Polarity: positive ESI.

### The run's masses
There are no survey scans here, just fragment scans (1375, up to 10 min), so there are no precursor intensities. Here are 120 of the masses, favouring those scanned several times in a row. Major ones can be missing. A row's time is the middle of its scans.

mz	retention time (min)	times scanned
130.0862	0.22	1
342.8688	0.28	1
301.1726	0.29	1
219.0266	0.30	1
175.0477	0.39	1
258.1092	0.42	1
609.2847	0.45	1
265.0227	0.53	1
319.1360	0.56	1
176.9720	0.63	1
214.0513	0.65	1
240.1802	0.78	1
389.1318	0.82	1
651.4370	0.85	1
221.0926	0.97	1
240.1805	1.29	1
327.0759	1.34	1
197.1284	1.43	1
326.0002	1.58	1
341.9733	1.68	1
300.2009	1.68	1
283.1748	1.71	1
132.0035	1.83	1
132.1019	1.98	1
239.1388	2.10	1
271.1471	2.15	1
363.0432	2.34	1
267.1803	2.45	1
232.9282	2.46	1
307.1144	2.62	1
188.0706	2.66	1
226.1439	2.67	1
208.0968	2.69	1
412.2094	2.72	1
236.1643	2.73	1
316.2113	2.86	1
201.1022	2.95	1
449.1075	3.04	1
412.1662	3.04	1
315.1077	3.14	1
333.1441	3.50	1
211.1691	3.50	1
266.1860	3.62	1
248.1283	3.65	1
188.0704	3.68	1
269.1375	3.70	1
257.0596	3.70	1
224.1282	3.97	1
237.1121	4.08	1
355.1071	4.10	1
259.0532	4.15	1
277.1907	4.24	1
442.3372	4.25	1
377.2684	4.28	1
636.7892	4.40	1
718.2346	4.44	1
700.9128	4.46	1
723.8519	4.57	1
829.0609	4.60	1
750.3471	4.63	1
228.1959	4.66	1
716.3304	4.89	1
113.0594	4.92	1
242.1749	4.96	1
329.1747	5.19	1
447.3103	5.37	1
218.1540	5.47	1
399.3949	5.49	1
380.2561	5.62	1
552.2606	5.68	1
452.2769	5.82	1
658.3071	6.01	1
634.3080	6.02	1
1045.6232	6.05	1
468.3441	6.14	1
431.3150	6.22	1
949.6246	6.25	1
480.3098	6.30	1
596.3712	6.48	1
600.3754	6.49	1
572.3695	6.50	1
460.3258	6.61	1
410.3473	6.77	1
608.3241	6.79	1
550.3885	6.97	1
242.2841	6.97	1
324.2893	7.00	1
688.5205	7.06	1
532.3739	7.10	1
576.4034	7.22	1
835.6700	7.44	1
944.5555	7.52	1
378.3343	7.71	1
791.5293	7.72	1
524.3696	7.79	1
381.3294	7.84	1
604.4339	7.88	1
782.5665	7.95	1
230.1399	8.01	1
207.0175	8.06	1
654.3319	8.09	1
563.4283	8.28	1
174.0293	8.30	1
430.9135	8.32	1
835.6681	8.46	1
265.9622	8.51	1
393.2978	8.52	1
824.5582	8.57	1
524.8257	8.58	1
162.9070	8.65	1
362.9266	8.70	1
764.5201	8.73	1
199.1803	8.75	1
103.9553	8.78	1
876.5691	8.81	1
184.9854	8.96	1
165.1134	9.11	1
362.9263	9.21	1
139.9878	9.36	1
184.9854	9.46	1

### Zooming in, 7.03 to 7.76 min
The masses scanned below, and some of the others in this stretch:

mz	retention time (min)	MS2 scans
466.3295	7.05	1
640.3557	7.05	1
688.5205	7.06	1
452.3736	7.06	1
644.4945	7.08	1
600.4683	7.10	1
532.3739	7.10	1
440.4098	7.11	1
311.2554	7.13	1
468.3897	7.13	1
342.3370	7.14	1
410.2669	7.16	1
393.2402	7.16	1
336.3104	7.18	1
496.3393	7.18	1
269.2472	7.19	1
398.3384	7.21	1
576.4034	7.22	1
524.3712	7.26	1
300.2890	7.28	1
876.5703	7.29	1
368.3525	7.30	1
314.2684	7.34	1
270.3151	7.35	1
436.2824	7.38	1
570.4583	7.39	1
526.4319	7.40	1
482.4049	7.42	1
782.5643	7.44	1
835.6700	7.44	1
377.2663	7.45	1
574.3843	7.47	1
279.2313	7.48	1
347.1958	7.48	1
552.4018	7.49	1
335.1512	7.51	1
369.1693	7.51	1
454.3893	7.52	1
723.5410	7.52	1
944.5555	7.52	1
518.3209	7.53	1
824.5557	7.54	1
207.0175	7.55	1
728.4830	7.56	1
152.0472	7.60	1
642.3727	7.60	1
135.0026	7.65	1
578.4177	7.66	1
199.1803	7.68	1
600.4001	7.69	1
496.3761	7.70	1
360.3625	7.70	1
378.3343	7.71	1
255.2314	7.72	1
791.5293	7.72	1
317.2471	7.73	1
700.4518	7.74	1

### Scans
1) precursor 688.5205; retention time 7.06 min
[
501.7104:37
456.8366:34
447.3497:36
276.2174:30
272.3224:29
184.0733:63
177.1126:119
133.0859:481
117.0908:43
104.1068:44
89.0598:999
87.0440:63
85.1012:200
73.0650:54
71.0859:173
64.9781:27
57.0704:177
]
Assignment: [M+NH4]+ of C34H70O12; a weak lead is CCCCCCCCCCCCOCCOCCOCCOCCOCCOCCOCCOCCOCCOCCOCCO or something close to it. Confidence 0.57. Likely class: Organooxygen compounds.

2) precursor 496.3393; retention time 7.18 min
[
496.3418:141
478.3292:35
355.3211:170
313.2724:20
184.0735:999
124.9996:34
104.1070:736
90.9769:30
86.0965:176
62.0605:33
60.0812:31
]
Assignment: Composition C24H51NO7P+; not identified further. Confidence 1.00. Likely class: Glycerophospholipids.

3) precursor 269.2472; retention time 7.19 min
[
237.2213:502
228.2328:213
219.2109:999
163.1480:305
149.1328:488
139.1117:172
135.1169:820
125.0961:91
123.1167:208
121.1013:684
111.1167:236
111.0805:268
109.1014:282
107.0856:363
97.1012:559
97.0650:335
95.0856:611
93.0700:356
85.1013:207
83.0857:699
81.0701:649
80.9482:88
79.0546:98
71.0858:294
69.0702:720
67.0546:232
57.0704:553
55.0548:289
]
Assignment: Composition C17H33O2+; not identified further. Confidence 1.00.
Structure candidates for C17H34O3 [M+H-H2O]+, most likely first:
0.07 methyl 7-hydroxyhexadecanoate, CCCCCCCCCC(O)CCCCCC(=O)OC
0.07 methyl 10-hydroxyhexadecanoate, CCCCCCC(O)CCCCCCCCC(=O)OC
0.06 methyl 8-hydroxyhexadecanoate, CCCCCCCCC(O)CCCCCCC(=O)OC
0.05 methyl 6-hydroxyhexadecanoate, CCCCCCCCCCC(O)CCCCC(=O)OC
0.03 methyl 9-hydroxyhexadecanoate, CCCCCCCC(O)CCCCCCCC(=O)OC
0.72 other

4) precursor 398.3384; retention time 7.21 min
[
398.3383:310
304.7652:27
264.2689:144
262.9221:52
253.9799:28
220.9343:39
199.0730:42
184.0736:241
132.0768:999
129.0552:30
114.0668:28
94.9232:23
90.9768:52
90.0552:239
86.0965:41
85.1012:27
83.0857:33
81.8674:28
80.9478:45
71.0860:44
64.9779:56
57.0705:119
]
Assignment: Ion C22H44N3O3+, likely [M+H]+ of C22H43N3O3; structure open. Confidence 0.91. Likely class: Carboxylic acids and derivatives.
Structure candidates for C22H43N3O3 [M+H]+, most likely first:
0.10 2-[methyl-(N-octadecanoylcarbamimidoyl)amino]acetic acid, CCCCCCCCCCCCCCCCCC(=O)NC(=N)N(C)CC(=O)O
0.90 other

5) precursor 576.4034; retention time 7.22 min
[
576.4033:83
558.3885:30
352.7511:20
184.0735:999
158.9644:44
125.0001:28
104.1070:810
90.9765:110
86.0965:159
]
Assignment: Fragments are those of a lysophosphatidylcholine. Mass fits LPC 22:2, C30H58NO7P, as [M+H]+.

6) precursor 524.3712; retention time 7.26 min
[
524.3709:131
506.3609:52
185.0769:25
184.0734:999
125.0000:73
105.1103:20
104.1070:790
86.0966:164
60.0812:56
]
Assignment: LPC 18:0, C26H54NO7P, [M+H]+; lysophosphatidylcholine by its class-specific fragments. Branching and the place of the chain on the backbone are not determined.

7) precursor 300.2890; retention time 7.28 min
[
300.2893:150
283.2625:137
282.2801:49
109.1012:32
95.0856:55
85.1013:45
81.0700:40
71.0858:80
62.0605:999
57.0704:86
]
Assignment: Putatively Palmitoylethanolamide (C18H37NO2, [M+H]+): CCCCCCCCCCCCCCCC(=O)NCCO Lipid shorthand: NAE 16:0. The spectrum does not place double bonds or branches. Compound class: Organic acids and derivatives / Carboximidic acids and derivatives.

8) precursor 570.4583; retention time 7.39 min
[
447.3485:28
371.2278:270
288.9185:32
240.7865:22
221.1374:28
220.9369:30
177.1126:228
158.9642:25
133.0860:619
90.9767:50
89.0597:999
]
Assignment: Ion C29H64NO9+, likely [M+NH4]+ of C29H60O9; structure open. Confidence 0.95. Likely class: Organooxygen compounds.
Structure candidates for C29H60O9 [M+NH4]+, most likely first:
0.26 CCCCCCCCCCCC(C)OCCOCCOCCOCCOCCOCCOCCOCCO
0.14 CCCCCCCCCCCCCOCCOCCOCCOCCOCCOCCOCCOCCO
0.04 CCCCCCCCCCC(CC)OCCOCCOCCOCCOCCOCCOCCOCCO (in silico)
0.03 CCCCCCC(CCCCCC)OCCOCCOCCOCCOCCOCCOCCOCCO (in silico)
0.53 other

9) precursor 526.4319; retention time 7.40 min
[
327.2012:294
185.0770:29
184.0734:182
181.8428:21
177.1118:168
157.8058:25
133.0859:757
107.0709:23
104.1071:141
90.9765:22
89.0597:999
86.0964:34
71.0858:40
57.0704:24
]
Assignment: Ion C27H60NO8+, likely [M+NH4]+ of C27H56O8; structure open. Confidence 0.96. Likely class: Organooxygen compounds.
Structure candidates for C27H56O8 [M+NH4]+, most likely first:
0.19 CCCCCCCCCCCCCOCCOCCOCCOCCOCCOCCOCCO
0.10 CCCCCCCCCCCC(C)OCCOCCOCCOCCOCCOCCOCCO (in silico)
0.71 other

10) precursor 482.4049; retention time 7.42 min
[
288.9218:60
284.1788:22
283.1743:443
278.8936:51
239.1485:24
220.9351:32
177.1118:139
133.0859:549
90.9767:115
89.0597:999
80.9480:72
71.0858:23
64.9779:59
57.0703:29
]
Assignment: Ion C25H56NO7+, likely [M+NH4]+ of C25H52O7; structure open. Confidence 0.91.
Structure candidates for C25H52O7 [M+NH4]+, most likely first:
0.28 CCCCCCCCCCCCCOCCOCCOCCOCCOCCOCCO
0.06 CCCCCCCCCCCC(C)OCCOCCOCCOCCOCCOCCO (in silico)
0.66 other

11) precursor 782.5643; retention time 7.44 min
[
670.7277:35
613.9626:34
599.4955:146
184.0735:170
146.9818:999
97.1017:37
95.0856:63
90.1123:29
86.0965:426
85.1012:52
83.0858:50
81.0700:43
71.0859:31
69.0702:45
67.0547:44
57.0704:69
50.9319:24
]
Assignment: Best ion formula, uncertain: C42H82NNaO8P+. Confidence 0.64. Likely class: Glycerophospholipids.

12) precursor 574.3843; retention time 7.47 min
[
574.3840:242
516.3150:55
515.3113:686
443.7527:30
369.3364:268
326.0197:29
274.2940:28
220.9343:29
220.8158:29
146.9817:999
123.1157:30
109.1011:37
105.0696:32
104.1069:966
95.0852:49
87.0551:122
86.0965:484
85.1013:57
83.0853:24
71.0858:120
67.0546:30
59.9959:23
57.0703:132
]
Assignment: Ion C28H58NNaO7P+, likely [M+Na]+ of C28H58NO7P; structure open. Confidence 0.97. Likely class: Glycerophospholipids.

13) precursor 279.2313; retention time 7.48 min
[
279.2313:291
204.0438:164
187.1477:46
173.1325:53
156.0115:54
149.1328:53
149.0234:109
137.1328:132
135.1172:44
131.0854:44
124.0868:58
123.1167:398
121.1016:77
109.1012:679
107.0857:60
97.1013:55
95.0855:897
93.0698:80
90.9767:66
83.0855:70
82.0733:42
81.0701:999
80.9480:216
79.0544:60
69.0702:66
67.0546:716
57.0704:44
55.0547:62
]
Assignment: Composition C18H31O2+; not identified further. Confidence 1.00. Likely class: Fatty Acyls.

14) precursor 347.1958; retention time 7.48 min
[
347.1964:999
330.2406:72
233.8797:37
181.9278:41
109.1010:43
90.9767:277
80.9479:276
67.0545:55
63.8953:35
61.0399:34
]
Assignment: By mass alone: 109.1010 C8H13+, 67.0545 C5H7+.

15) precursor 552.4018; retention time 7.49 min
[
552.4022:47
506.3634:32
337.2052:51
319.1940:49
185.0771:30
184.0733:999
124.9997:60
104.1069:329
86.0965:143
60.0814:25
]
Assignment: Appears at about the same time as scan 12, and the two masses fit one molecule, C28H58NO7P, as [M+Na]+ there and [M+H]+ here. Fragments are those of a lysophosphatidylcholine. Mass fits LPC 20:0, C28H58NO7P, as [M+H]+. The spectrum gives chain length, not branching or attachment site.

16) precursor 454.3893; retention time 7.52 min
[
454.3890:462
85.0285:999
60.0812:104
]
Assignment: [M+H]+ of CAR 20:1, C27H51NO4 (rule-based lipid annotation). The chain is known only by its carbons and double bonds.

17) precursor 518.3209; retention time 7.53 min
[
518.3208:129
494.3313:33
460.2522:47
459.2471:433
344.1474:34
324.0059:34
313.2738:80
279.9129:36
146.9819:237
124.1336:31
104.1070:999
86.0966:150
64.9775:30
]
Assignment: LPC 16:0, C24H50NO7P, [M+Na]+ (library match). (lysophosphatidylcholine)

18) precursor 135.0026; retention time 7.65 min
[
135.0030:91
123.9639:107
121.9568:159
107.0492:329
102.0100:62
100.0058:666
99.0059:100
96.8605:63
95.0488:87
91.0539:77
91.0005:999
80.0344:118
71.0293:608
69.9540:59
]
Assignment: Not annotated.

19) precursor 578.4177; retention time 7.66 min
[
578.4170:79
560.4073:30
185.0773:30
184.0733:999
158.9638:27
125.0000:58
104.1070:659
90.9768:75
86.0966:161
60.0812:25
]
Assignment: Level 3: LPC 22:1 | C30H60NO7P | [M+H]+. Double-bond position and branching are not determined.

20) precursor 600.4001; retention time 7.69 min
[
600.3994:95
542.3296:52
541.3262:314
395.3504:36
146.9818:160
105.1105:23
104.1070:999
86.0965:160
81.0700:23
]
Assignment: Elutes with scan 19, and the two masses fit one molecule, C30H60NO7P, as [M+H]+ there and [M+Na]+ here. [M+Na]+ of LPC 22:1, C30H60NO7P. Confidence 0.93.

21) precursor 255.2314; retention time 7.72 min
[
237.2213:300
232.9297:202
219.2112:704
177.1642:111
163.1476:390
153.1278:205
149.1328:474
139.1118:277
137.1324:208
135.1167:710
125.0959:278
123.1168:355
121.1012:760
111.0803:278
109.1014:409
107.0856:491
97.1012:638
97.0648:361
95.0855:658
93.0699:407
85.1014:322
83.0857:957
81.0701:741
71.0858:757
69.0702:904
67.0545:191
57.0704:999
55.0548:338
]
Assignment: Composition C16H31O2+; not identified further. Confidence 1.00. Likely class: Fatty Acyls.

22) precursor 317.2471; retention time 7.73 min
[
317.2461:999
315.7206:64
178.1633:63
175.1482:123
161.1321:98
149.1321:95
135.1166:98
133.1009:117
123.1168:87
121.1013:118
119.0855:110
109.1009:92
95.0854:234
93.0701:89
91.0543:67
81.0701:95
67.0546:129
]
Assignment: Composition C21H33O2+; not identified further. Confidence 0.99.

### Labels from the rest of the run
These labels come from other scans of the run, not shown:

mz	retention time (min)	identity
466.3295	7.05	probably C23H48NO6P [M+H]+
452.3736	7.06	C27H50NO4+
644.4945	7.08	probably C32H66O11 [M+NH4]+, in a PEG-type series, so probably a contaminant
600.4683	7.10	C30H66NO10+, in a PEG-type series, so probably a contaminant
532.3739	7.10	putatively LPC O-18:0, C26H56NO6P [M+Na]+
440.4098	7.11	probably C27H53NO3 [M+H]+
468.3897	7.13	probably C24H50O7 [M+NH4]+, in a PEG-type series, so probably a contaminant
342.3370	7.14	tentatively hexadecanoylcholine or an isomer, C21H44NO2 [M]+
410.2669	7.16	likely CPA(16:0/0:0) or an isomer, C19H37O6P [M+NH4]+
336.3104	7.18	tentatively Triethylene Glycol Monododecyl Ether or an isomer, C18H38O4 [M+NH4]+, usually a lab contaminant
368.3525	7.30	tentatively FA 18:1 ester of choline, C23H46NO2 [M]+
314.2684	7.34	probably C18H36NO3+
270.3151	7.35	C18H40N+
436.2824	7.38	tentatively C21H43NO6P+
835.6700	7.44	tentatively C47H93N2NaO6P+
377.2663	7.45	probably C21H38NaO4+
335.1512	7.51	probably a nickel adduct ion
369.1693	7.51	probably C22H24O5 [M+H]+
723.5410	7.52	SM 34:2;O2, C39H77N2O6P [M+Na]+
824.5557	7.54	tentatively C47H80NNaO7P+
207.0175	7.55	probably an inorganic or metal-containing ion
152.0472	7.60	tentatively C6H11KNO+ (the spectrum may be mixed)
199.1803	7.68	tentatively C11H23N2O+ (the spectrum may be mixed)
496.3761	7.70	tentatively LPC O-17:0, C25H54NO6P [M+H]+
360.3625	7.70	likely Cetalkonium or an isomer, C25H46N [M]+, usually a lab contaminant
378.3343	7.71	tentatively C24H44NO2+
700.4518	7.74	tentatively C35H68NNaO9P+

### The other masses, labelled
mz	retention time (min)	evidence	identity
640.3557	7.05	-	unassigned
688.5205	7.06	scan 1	tentatively CCCCCCCCCCCCOCCOCCOCCOCCOCCOCCOCCOCCOCCOCCOCCO or an isomer, C34H70O12 [M+NH4]+, usually a lab contaminant
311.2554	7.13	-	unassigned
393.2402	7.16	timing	probably [M+H]+ of the molecule that gives 410.2669 (likely CPA(16:0/0:0) or an isomer)
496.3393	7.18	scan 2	C24H51NO7P+
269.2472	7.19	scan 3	C17H33O2+
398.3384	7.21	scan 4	probably C22H43N3O3 [M+H]+
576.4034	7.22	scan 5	LPC 22:2, C30H58NO7P [M+H]+
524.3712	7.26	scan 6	LPC 18:0, C26H54NO7P [M+H]+
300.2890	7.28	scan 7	putatively Palmitoylethanolamide or an isomer, C18H37NO2 [M+H]+
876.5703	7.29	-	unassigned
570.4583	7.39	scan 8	probably C29H60O9 [M+NH4]+
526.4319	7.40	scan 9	probably C27H56O8 [M+NH4]+
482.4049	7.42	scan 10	probably C25H52O7 [M+NH4]+
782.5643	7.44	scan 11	tentatively C42H82NNaO8P+
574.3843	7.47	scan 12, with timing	probably [M+Na]+ of the molecule that gives 552.4018 (LPC 20:0)
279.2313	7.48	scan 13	C18H31O2+
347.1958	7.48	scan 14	unassigned
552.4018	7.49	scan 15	LPC 20:0, C28H58NO7P [M+H]+
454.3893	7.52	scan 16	CAR 20:1, C27H51NO4 [M+H]+
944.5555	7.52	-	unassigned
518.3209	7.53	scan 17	putatively LPC 16:0, C24H50NO7P [M+Na]+
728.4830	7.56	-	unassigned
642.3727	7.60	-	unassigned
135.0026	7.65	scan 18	unassigned
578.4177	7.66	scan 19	LPC 22:1, C30H60NO7P [M+H]+
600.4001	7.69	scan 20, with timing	probably [M+Na]+ of the molecule that gives 578.4177 (LPC 22:1)
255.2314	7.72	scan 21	C16H31O2+
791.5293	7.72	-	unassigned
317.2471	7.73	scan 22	C21H33O2+

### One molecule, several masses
- At 7.16 min, 2 masses probably come from one molecule, likely CPA(16:0/0:0) or an isomer (C19H37O6P): 410.2669 [M+NH4]+ and 393.2402 [M+H]+.
- At 7.49 min, 2 masses probably come from one molecule, LPC 20:0 (C28H58NO7P): 552.4018 [M+H]+ and 574.3843 [M+Na]+.
- At 7.66 min, 2 masses probably come from one molecule, LPC 22:1 (C30H60NO7P): 578.4177 [M+H]+ and 600.4001 [M+Na]+.